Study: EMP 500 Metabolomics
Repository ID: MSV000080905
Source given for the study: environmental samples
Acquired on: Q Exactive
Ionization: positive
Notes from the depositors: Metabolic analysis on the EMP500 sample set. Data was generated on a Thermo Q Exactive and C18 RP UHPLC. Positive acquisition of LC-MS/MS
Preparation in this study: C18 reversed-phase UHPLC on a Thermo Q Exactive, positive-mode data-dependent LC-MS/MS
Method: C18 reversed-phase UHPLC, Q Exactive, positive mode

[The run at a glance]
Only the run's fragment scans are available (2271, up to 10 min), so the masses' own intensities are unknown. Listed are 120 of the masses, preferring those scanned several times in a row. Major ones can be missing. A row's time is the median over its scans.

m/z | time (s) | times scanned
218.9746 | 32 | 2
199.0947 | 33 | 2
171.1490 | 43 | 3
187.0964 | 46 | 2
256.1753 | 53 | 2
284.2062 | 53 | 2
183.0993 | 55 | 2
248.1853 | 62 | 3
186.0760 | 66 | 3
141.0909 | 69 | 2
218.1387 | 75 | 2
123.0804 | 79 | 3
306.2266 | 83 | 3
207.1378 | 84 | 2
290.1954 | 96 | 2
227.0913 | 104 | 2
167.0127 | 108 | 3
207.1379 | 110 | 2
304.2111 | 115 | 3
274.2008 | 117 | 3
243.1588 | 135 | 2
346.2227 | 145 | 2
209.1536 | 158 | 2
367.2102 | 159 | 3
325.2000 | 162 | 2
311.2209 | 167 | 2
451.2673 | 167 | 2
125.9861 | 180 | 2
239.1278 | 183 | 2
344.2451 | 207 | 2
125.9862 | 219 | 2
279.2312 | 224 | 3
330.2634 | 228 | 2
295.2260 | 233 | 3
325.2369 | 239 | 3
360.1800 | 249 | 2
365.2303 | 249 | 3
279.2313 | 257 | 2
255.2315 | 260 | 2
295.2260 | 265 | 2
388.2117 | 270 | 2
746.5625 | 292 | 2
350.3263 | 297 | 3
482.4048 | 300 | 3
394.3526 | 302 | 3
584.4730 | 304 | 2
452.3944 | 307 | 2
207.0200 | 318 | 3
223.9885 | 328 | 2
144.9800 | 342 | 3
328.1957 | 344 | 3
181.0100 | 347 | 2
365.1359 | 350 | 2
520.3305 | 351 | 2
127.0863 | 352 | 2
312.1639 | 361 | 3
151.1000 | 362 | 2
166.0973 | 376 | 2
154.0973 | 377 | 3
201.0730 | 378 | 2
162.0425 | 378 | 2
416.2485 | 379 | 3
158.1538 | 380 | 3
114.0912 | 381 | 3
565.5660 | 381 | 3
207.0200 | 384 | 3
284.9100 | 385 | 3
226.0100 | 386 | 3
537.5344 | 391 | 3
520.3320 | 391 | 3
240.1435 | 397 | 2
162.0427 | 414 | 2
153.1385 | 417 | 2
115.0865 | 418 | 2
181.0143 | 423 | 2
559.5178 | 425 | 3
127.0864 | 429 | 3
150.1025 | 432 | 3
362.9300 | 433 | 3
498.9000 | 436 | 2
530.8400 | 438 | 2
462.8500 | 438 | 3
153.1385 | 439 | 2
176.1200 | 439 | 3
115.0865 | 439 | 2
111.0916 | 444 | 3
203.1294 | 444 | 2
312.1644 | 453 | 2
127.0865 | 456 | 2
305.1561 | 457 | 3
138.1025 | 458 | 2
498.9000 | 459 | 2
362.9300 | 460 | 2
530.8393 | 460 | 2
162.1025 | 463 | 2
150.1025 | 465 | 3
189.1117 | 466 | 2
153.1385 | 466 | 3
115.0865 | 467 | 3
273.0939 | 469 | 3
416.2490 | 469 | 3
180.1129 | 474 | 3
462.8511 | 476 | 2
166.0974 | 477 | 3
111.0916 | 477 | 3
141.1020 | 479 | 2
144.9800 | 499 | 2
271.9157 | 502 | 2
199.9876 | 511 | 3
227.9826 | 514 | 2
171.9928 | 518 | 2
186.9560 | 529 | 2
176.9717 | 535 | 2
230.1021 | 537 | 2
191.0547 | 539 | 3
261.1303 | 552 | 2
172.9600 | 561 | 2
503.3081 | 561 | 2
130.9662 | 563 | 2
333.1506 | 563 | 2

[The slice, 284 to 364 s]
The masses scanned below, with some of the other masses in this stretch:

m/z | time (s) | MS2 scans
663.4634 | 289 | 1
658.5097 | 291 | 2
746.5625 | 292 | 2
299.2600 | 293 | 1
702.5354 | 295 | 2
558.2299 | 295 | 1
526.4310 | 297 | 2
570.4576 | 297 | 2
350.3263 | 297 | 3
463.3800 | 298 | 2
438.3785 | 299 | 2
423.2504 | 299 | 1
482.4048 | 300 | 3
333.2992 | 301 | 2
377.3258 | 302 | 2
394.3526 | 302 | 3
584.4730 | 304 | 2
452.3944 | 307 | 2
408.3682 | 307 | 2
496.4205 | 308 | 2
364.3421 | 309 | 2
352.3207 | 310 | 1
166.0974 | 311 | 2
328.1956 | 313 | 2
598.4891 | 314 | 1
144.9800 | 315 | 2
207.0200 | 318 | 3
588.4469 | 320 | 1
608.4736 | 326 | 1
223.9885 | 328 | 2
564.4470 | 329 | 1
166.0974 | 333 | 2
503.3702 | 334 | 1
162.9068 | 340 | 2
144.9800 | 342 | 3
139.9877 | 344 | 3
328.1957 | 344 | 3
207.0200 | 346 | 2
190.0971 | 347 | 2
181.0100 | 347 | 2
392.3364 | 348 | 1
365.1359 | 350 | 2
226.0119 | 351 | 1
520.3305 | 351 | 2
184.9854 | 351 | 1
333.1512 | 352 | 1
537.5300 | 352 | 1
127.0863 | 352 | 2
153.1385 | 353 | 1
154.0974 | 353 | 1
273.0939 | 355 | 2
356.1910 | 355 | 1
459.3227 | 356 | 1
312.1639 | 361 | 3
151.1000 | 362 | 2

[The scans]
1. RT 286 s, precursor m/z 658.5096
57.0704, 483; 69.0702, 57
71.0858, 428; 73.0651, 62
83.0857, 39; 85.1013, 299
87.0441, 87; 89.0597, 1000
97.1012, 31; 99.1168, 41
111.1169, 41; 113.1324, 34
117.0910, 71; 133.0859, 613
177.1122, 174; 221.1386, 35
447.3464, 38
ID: [M+NH4]+ of C33H68O11; a weak lead is C13-Alcohol-10-ethoxylate, CCCCCCCCCCCCCOCCOCCOCCOCCOCCOCCOCCOCCOCCOCCO or something close to it. Estimated probability 0.53. Likely class: Organooxygen compounds.
Candidates for C33H68O11 [M+NH4]+, with the chance of each: 0.38 C13-Alcohol-10-ethoxylate, CCCCCCCCCCCCCOCCOCCOCCOCCOCCOCCOCCOCCOCCOCCO; 0.04 CC(C)CCCCCCCCCCOCCOCCOCCOCCOCCOCCOCCOCCOCCOCCO; 0.58 not listed
Peaks: 177.1122: C8H17O4+; 133.0859: C6H13O3+; 117.0910: C6H13O2+; 111.1169: C8H15+; 99.1168: C7H15+; 89.0597: C4H9O2+; 87.0441: C4H7O2+; 85.1013: C6H13+; 73.0651: C4H9O+; 71.0858: C5H11+; 69.0702: C5H9+; 57.0704: C4H9+

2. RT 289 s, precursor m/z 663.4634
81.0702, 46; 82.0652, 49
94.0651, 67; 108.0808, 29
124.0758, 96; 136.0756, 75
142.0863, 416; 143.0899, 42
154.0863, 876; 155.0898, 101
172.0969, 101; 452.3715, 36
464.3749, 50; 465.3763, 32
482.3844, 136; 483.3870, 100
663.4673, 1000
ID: Appears at about the same time as scan 1, and together they fit one molecule, C33H68O11, as [M+NH4]+ there and [M+Na]+ here. That would make the ion C33H68NaO11+.

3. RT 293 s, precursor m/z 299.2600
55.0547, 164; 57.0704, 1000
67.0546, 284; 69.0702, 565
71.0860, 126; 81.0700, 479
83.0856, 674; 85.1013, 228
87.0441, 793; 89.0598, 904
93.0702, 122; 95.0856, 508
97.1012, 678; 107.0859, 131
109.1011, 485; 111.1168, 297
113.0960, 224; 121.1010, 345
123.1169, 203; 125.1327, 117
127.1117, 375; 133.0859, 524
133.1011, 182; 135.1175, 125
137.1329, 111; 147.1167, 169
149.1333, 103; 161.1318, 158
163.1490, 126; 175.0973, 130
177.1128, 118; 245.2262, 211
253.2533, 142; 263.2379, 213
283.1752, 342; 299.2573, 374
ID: Likely formula C18H34O3 ([M+H]+, ion C18H35O3+). Estimated probability 0.74. Likely class: Fatty Acyls.
Peaks: 299.2573: C18H35O3+ (precursor); 263.2379: C18H31O+ (2 H2O lost); 253.2533: C17H33O+ (CH2O2 lost); 245.2262: C18H29+ (3 H2O lost); 163.1490: C12H19+; 161.1318: C12H17+; 149.1333: C11H17+; 147.1167: C11H15+; 137.1329: C10H17+ (C8H18O3 lost); 135.1175: C10H15+; 133.1011: C10H13+; 127.1117: C8H15O+ (C10H20O2 lost); 125.1327: C9H17+ (C9H18O3 lost); 123.1169: C9H15+ (C9H20O3 lost); 121.1010: C9H13+; 113.0960: C7H13O+ (C11H22O2 lost); 111.1168: C8H15+ (C10H20O3 lost); 109.1011: C8H13+ (C10H22O3 lost); 107.0859: C8H11+; 97.1012: C7H13+; 95.0856: C7H11+; 93.0702: C7H9+; 87.0441: C4H7O2+; 85.1013: C6H13+; 83.0856: C6H11+; 81.0700: C6H9+; 71.0860: C5H11+; 69.0702: C5H9+; 67.0546: C5H7+; 57.0704: C4H9+; 55.0547: C4H7+

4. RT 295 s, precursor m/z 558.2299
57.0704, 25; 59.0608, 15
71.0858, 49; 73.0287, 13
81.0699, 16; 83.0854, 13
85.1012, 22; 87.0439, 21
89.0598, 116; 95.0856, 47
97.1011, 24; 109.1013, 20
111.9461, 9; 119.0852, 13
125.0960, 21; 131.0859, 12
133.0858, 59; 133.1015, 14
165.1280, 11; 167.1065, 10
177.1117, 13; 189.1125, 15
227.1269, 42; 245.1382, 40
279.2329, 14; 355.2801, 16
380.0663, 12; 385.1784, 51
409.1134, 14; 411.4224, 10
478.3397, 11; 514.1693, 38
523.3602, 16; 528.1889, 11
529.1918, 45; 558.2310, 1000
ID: Low-mass fragments fit 165.1280 C11H17O+, 133.1015 C10H13+, 131.0859 C10H11+, 119.0852 C9H11+, 109.1013 C8H13+, 97.1011 C7H13+, 95.0856 C7H11+, 89.0598 C4H9O2+, 87.0439 C4H7O2+, 85.1012 C6H13+, 83.0854 C6H11+, 81.0699 C6H9+, 73.0287 C3H5O2+, 71.0858 C5H11+, 59.0608 C2H7N2+, 57.0704 C4H9+. Possible markers: 89.0598 (polyethylene glycol unit). Tentative formulas, best first: C27H37NNaO10+, score 0.10. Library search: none.

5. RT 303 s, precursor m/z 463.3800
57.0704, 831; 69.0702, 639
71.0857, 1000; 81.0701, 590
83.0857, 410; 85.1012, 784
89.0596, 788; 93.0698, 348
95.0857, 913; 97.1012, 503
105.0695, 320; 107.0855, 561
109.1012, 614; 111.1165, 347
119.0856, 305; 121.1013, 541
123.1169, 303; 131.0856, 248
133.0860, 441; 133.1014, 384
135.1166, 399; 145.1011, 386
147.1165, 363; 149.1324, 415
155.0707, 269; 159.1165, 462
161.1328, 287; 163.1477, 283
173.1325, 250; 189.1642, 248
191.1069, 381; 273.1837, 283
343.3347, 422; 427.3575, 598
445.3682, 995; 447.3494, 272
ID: Precursor loses H2O to 445.3682. Low-mass fragments fit 173.1325 C13H17+, 163.1477 C12H19+, 161.1328 C12H17+, 159.1165 C12H15+, 155.0707 C8H11O3+, 149.1324 C11H17+, 147.1165 C11H15+, 145.1011 C11H13+, 135.1166 C10H15+, 133.1014 C10H13+, 133.0860 C6H13O3+, 131.0856 C10H11+, 123.1169 C9H15+, 121.1013 C9H13+, 119.0856 C9H11+, 111.1165 C8H15+, 109.1012 C8H13+, 107.0855 C8H11+, 105.0695 C8H9+, 97.1012 C7H13+, 95.0857 C7H11+, 93.0698 C7H9+, 89.0596 C4H9O2+, 85.1012 C6H13+, 83.0857 C6H11+, 81.0701 C6H9+, 71.0857 C5H11+, 69.0702 C5H9+, 57.0704 C4H9+. Possible markers: 133.0860 (polyethylene glycol unit), 89.0596 (polyethylene glycol unit). Formula: undetermined. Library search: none.

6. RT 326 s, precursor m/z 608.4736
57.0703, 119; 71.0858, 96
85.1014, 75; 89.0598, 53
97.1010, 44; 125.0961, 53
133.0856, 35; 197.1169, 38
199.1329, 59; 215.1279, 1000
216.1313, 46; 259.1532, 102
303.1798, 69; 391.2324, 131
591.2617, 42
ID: Tentative composition C32H66NO9+. Estimated probability 0.63.
Peaks: 303.1798: C15H27O6+; 259.1532: C13H23O5+; 215.1279: C11H19O4+; 199.1329: C11H19O3+; 125.0961: C8H13O+; 97.1010: C7H13+; 85.1014: C6H13+; 71.0858: C5H11+; 57.0703: C4H9+

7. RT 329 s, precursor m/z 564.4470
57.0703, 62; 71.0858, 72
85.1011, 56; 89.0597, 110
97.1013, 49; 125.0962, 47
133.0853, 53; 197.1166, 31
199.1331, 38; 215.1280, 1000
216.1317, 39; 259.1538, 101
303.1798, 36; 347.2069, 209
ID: Likely formula C30H58O8 ([M+NH4]+, ion C30H62NO8+). Estimated probability 0.79.
Peaks: 259.1538: C13H23O5+; 215.1280: C11H19O4+; 125.0962: C8H13O+; 97.1013: C7H13+; 85.1011: C6H13+; 71.0858: C5H11+; 57.0703: C4H9+

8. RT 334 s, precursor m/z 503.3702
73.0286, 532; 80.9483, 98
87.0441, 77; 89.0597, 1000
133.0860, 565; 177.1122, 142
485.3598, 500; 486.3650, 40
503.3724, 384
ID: Precursor loses H2O to 485.3598. Low-mass fragments fit 89.0597 C4H9O2+, 87.0441 C4H7O2+, 73.0286 C3H5O2+. Possible markers: 89.0597 (polyethylene glycol unit). Tentative formulas, best first: C26H51N2O7+, score 0.19. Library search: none.

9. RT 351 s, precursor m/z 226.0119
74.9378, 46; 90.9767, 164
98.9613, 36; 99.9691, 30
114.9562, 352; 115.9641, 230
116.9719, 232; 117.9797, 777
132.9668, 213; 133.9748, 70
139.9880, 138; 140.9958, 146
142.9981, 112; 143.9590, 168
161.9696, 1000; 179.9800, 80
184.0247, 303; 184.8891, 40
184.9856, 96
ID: Likely inorganic or metal-containing ion. Estimated probability 0.80.

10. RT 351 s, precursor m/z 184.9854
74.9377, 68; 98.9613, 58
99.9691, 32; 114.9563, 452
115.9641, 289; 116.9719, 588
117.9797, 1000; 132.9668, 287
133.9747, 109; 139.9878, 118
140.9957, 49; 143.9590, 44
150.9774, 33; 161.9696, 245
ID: Likely inorganic or metal-containing ion. Estimated probability 0.80.

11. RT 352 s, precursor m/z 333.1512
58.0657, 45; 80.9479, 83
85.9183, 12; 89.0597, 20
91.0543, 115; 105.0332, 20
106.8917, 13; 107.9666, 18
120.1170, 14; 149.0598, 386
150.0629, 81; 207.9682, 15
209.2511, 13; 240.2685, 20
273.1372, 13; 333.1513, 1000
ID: [M+Na]+ of C13H26O8; best candidate, uncertain: O=COCCOCCOCCOCCOCCOCCO. Estimated probability 0.69. Likely class: Carboxylic acids and derivatives. This ion alone may not settle the call.
Peaks: 333.1513: C13H26NaO8+ (precursor); 149.0598: C9H9O2+; 105.0332: C7H5O+; 91.0543: C7H7+; 89.0597: C4H9O2+

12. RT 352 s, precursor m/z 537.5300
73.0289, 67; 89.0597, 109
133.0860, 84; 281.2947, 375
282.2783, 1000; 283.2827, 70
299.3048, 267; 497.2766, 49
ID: Low-mass fragments fit 133.0860 C6H13O3+, 89.0597 C4H9O2+, 73.0289 C3H5O2+. Formula: undetermined. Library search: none.

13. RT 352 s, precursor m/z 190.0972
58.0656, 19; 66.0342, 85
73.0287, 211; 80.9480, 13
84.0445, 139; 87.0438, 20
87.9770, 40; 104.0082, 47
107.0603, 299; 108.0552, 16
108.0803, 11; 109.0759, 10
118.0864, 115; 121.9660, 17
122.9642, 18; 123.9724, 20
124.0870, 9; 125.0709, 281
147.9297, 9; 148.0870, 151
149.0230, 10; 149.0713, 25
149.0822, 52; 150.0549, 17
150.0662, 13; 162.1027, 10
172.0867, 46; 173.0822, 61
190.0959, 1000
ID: Precursor loses H2O to 172.0867, C2H2O to 148.0870. Low-mass fragments fit 108.0552 C5H6N3+, 107.0603 C6H7N2+, 84.0445 C4H6NO+, 66.0342 C4H4N+, 58.0656 C3H8N+. Possible markers: 84.0445 (glutamate or glutamine fragment). Formula: undetermined. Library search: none.

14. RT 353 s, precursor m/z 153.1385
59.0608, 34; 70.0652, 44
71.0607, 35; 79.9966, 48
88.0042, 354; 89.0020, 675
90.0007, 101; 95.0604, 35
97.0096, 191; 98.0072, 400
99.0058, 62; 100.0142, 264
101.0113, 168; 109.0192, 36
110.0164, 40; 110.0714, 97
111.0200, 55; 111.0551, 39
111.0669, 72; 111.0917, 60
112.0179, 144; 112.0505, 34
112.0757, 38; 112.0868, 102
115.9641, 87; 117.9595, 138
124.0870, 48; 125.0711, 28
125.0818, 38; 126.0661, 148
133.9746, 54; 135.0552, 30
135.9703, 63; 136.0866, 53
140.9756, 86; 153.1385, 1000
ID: Tentative composition C9H17N2+. This scan alone may not settle the call. Some main peaks are unassigned, so the spectrum may be mixed.

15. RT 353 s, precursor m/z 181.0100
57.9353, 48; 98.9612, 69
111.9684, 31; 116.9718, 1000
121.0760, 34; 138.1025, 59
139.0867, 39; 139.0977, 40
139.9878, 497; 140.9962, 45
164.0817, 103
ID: Likely inorganic or metal-containing ion. This scan alone may not settle the call. Estimated probability 0.77.

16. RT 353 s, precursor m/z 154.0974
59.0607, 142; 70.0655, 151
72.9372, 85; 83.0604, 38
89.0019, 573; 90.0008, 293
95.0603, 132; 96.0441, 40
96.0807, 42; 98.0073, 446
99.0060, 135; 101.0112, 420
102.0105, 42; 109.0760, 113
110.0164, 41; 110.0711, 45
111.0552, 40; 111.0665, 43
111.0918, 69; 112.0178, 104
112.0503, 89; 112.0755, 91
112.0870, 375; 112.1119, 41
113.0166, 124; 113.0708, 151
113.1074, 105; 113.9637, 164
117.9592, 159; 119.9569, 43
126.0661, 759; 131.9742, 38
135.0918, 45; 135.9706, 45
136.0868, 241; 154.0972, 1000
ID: Likely formula C7H11N3O ([M+H]+, ion C7H12N3O+).

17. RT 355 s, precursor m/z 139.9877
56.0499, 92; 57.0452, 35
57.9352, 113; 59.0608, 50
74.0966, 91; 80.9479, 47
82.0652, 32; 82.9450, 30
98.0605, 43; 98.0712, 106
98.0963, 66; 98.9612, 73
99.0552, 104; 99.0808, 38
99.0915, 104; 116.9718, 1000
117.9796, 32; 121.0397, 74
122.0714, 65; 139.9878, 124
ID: Probably not a sample metabolite as such: nickel adduct ion, NiC4H6N2+. Estimated probability 0.60.

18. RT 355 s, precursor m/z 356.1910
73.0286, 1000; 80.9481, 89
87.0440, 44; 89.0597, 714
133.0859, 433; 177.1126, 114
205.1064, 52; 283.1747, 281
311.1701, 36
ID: Tentative composition C14H30NO9+. Estimated probability 0.51.
Candidates for C14H26O9 [M+NH4]+, with the chance of each: 0.09 O=COCCOCCOCCOCCOCCOCCOC=O (in silico); 0.04 O=C(O)CCOCCOCCOCCOCCOCCC(=O)O; 0.87 not listed
Peaks: 283.1747: C12H27O7+ (C2H3NO2 lost); 205.1064: C9H17O5+ (C5H13NO4 lost); 177.1126: C8H17O4+ (C6H13NO5 lost); 133.0859: C6H13O3+; 89.0597: C4H9O2+; 87.0440: C4H7O2+; 73.0286: C3H5O2+

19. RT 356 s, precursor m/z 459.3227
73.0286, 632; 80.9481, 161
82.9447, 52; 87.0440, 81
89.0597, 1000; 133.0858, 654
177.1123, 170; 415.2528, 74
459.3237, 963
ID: [M+Na]+ of C30H44O2; a weak lead is 2-phytyl-1,4-naphthoquinone, CC(=CCC1=CC(=O)c2ccccc2C1=O)CCCC(C)CCCC(C)CCCC(C)C or something close to it. This ion alone may not settle the call. Estimated probability 0.60.
Peaks: 459.3237: C30H44NaO2+ (precursor); 87.0440: C4H7O2+; 73.0286: C3H5O2+

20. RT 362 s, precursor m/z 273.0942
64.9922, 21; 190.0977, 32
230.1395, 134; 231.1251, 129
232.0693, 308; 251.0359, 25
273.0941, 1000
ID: Ion formula C10H18NaO7+; adduct and structure open. This ion alone may not settle the call.

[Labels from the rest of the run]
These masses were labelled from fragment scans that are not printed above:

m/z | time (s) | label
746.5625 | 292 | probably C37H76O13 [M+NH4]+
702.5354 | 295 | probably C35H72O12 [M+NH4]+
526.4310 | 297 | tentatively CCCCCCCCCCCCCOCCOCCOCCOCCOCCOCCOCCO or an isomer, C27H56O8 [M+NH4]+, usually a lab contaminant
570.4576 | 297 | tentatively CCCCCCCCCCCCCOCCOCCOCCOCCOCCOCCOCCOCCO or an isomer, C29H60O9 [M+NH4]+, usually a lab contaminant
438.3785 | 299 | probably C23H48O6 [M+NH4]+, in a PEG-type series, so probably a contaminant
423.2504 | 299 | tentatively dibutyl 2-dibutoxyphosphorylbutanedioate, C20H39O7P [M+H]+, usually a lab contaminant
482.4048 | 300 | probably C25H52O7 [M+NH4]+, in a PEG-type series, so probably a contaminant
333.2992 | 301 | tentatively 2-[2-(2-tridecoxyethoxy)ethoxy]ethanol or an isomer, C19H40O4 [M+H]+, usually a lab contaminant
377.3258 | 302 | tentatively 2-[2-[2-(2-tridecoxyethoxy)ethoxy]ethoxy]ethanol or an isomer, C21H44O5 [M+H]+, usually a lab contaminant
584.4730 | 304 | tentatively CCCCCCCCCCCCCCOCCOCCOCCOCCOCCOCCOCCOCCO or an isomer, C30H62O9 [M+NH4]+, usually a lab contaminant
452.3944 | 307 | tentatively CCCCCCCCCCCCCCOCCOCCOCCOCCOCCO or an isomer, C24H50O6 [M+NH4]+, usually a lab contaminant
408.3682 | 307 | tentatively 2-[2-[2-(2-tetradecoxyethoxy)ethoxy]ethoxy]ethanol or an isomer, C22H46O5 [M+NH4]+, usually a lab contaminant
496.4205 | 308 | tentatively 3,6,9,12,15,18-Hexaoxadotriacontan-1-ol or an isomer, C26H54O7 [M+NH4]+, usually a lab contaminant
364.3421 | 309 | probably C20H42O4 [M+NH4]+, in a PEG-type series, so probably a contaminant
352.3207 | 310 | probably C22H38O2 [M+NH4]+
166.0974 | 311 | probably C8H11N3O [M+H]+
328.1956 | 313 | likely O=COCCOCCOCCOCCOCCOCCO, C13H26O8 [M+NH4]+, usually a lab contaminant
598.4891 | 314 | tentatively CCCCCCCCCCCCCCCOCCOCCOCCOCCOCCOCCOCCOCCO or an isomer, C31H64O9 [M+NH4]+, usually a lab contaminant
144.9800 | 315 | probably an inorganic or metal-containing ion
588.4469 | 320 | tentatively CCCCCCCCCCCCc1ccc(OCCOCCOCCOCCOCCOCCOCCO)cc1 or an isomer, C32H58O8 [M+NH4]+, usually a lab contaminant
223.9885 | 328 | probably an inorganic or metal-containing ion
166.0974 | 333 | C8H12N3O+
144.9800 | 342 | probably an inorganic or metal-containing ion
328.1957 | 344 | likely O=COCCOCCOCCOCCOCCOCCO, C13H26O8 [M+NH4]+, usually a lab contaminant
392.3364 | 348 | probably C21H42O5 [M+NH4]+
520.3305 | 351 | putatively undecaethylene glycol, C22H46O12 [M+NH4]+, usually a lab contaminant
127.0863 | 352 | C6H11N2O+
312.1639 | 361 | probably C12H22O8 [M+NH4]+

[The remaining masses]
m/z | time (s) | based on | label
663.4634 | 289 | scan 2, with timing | probably [M+Na]+ of the molecule that gives 658.5097 (tentatively C13-Alcohol-10-ethoxylate or an isomer), usually a lab contaminant
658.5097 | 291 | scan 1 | tentatively C13-Alcohol-10-ethoxylate or an isomer, C33H68O11 [M+NH4]+, usually a lab contaminant
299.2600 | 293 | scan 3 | probably C18H34O3 [M+H]+
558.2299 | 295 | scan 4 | not assigned
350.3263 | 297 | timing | probably [M+NH4]+ of the molecule that gives 333.2992 (tentatively 2-[2-(2-tridecoxyethoxy)ethoxy]ethanol or an isomer), usually a lab contaminant
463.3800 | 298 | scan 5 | not assigned
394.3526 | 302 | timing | probably [M+NH4]+ of the molecule that gives 377.3258 (C21H44O5), usually a lab contaminant
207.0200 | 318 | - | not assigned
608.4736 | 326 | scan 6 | tentatively C32H66NO9+
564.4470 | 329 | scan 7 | probably C30H58O8 [M+NH4]+
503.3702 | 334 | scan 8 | not assigned
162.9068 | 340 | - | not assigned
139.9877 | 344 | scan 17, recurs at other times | probably a nickel adduct ion (perhaps background, or a peak's tail)
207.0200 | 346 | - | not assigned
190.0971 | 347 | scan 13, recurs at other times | not assigned (perhaps background, or a peak's tail)
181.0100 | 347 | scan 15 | probably an inorganic or metal-containing ion
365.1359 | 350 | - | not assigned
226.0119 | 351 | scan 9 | probably an inorganic or metal-containing ion
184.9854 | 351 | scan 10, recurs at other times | probably an inorganic or metal-containing ion (perhaps background, or a peak's tail)
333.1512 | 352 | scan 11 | tentatively O=COCCOCCOCCOCCOCCOCCO, C13H26O8 [M+Na]+, usually a lab contaminant
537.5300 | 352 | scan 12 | not assigned
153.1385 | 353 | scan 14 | tentatively C9H17N2+ (the spectrum may be mixed)
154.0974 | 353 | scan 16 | probably C7H11N3O [M+H]+
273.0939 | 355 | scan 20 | probably C10H18NaO7+
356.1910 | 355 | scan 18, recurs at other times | tentatively C14H30NO9+ (perhaps background, or a peak's tail)
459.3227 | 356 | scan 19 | tentatively 2-phytyl-1,4-naphthoquinone or an isomer, C30H44O2 [M+Na]+
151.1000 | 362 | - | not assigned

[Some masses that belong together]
- At 291 s, 2 masses probably come from one molecule, tentatively C13-Alcohol-10-ethoxylate or an isomer (C33H68O11), usually a lab contaminant: 658.5097 [M+NH4]+ and 663.4634 [M+Na]+.
- At 301 s, 2 masses probably come from one molecule, tentatively 2-[2-(2-tridecoxyethoxy)ethoxy]ethanol or an isomer (C19H40O4), usually a lab contaminant: 333.2992 [M+H]+ and 350.3263 [M+NH4]+.
- At 302 s, 2 masses probably come from one molecule, tentatively 2-[2-[2-(2-tridecoxyethoxy)ethoxy]ethoxy]ethanol or an isomer (C21H44O5), usually a lab contaminant: 377.3258 [M+H]+ and 394.3526 [M+NH4]+.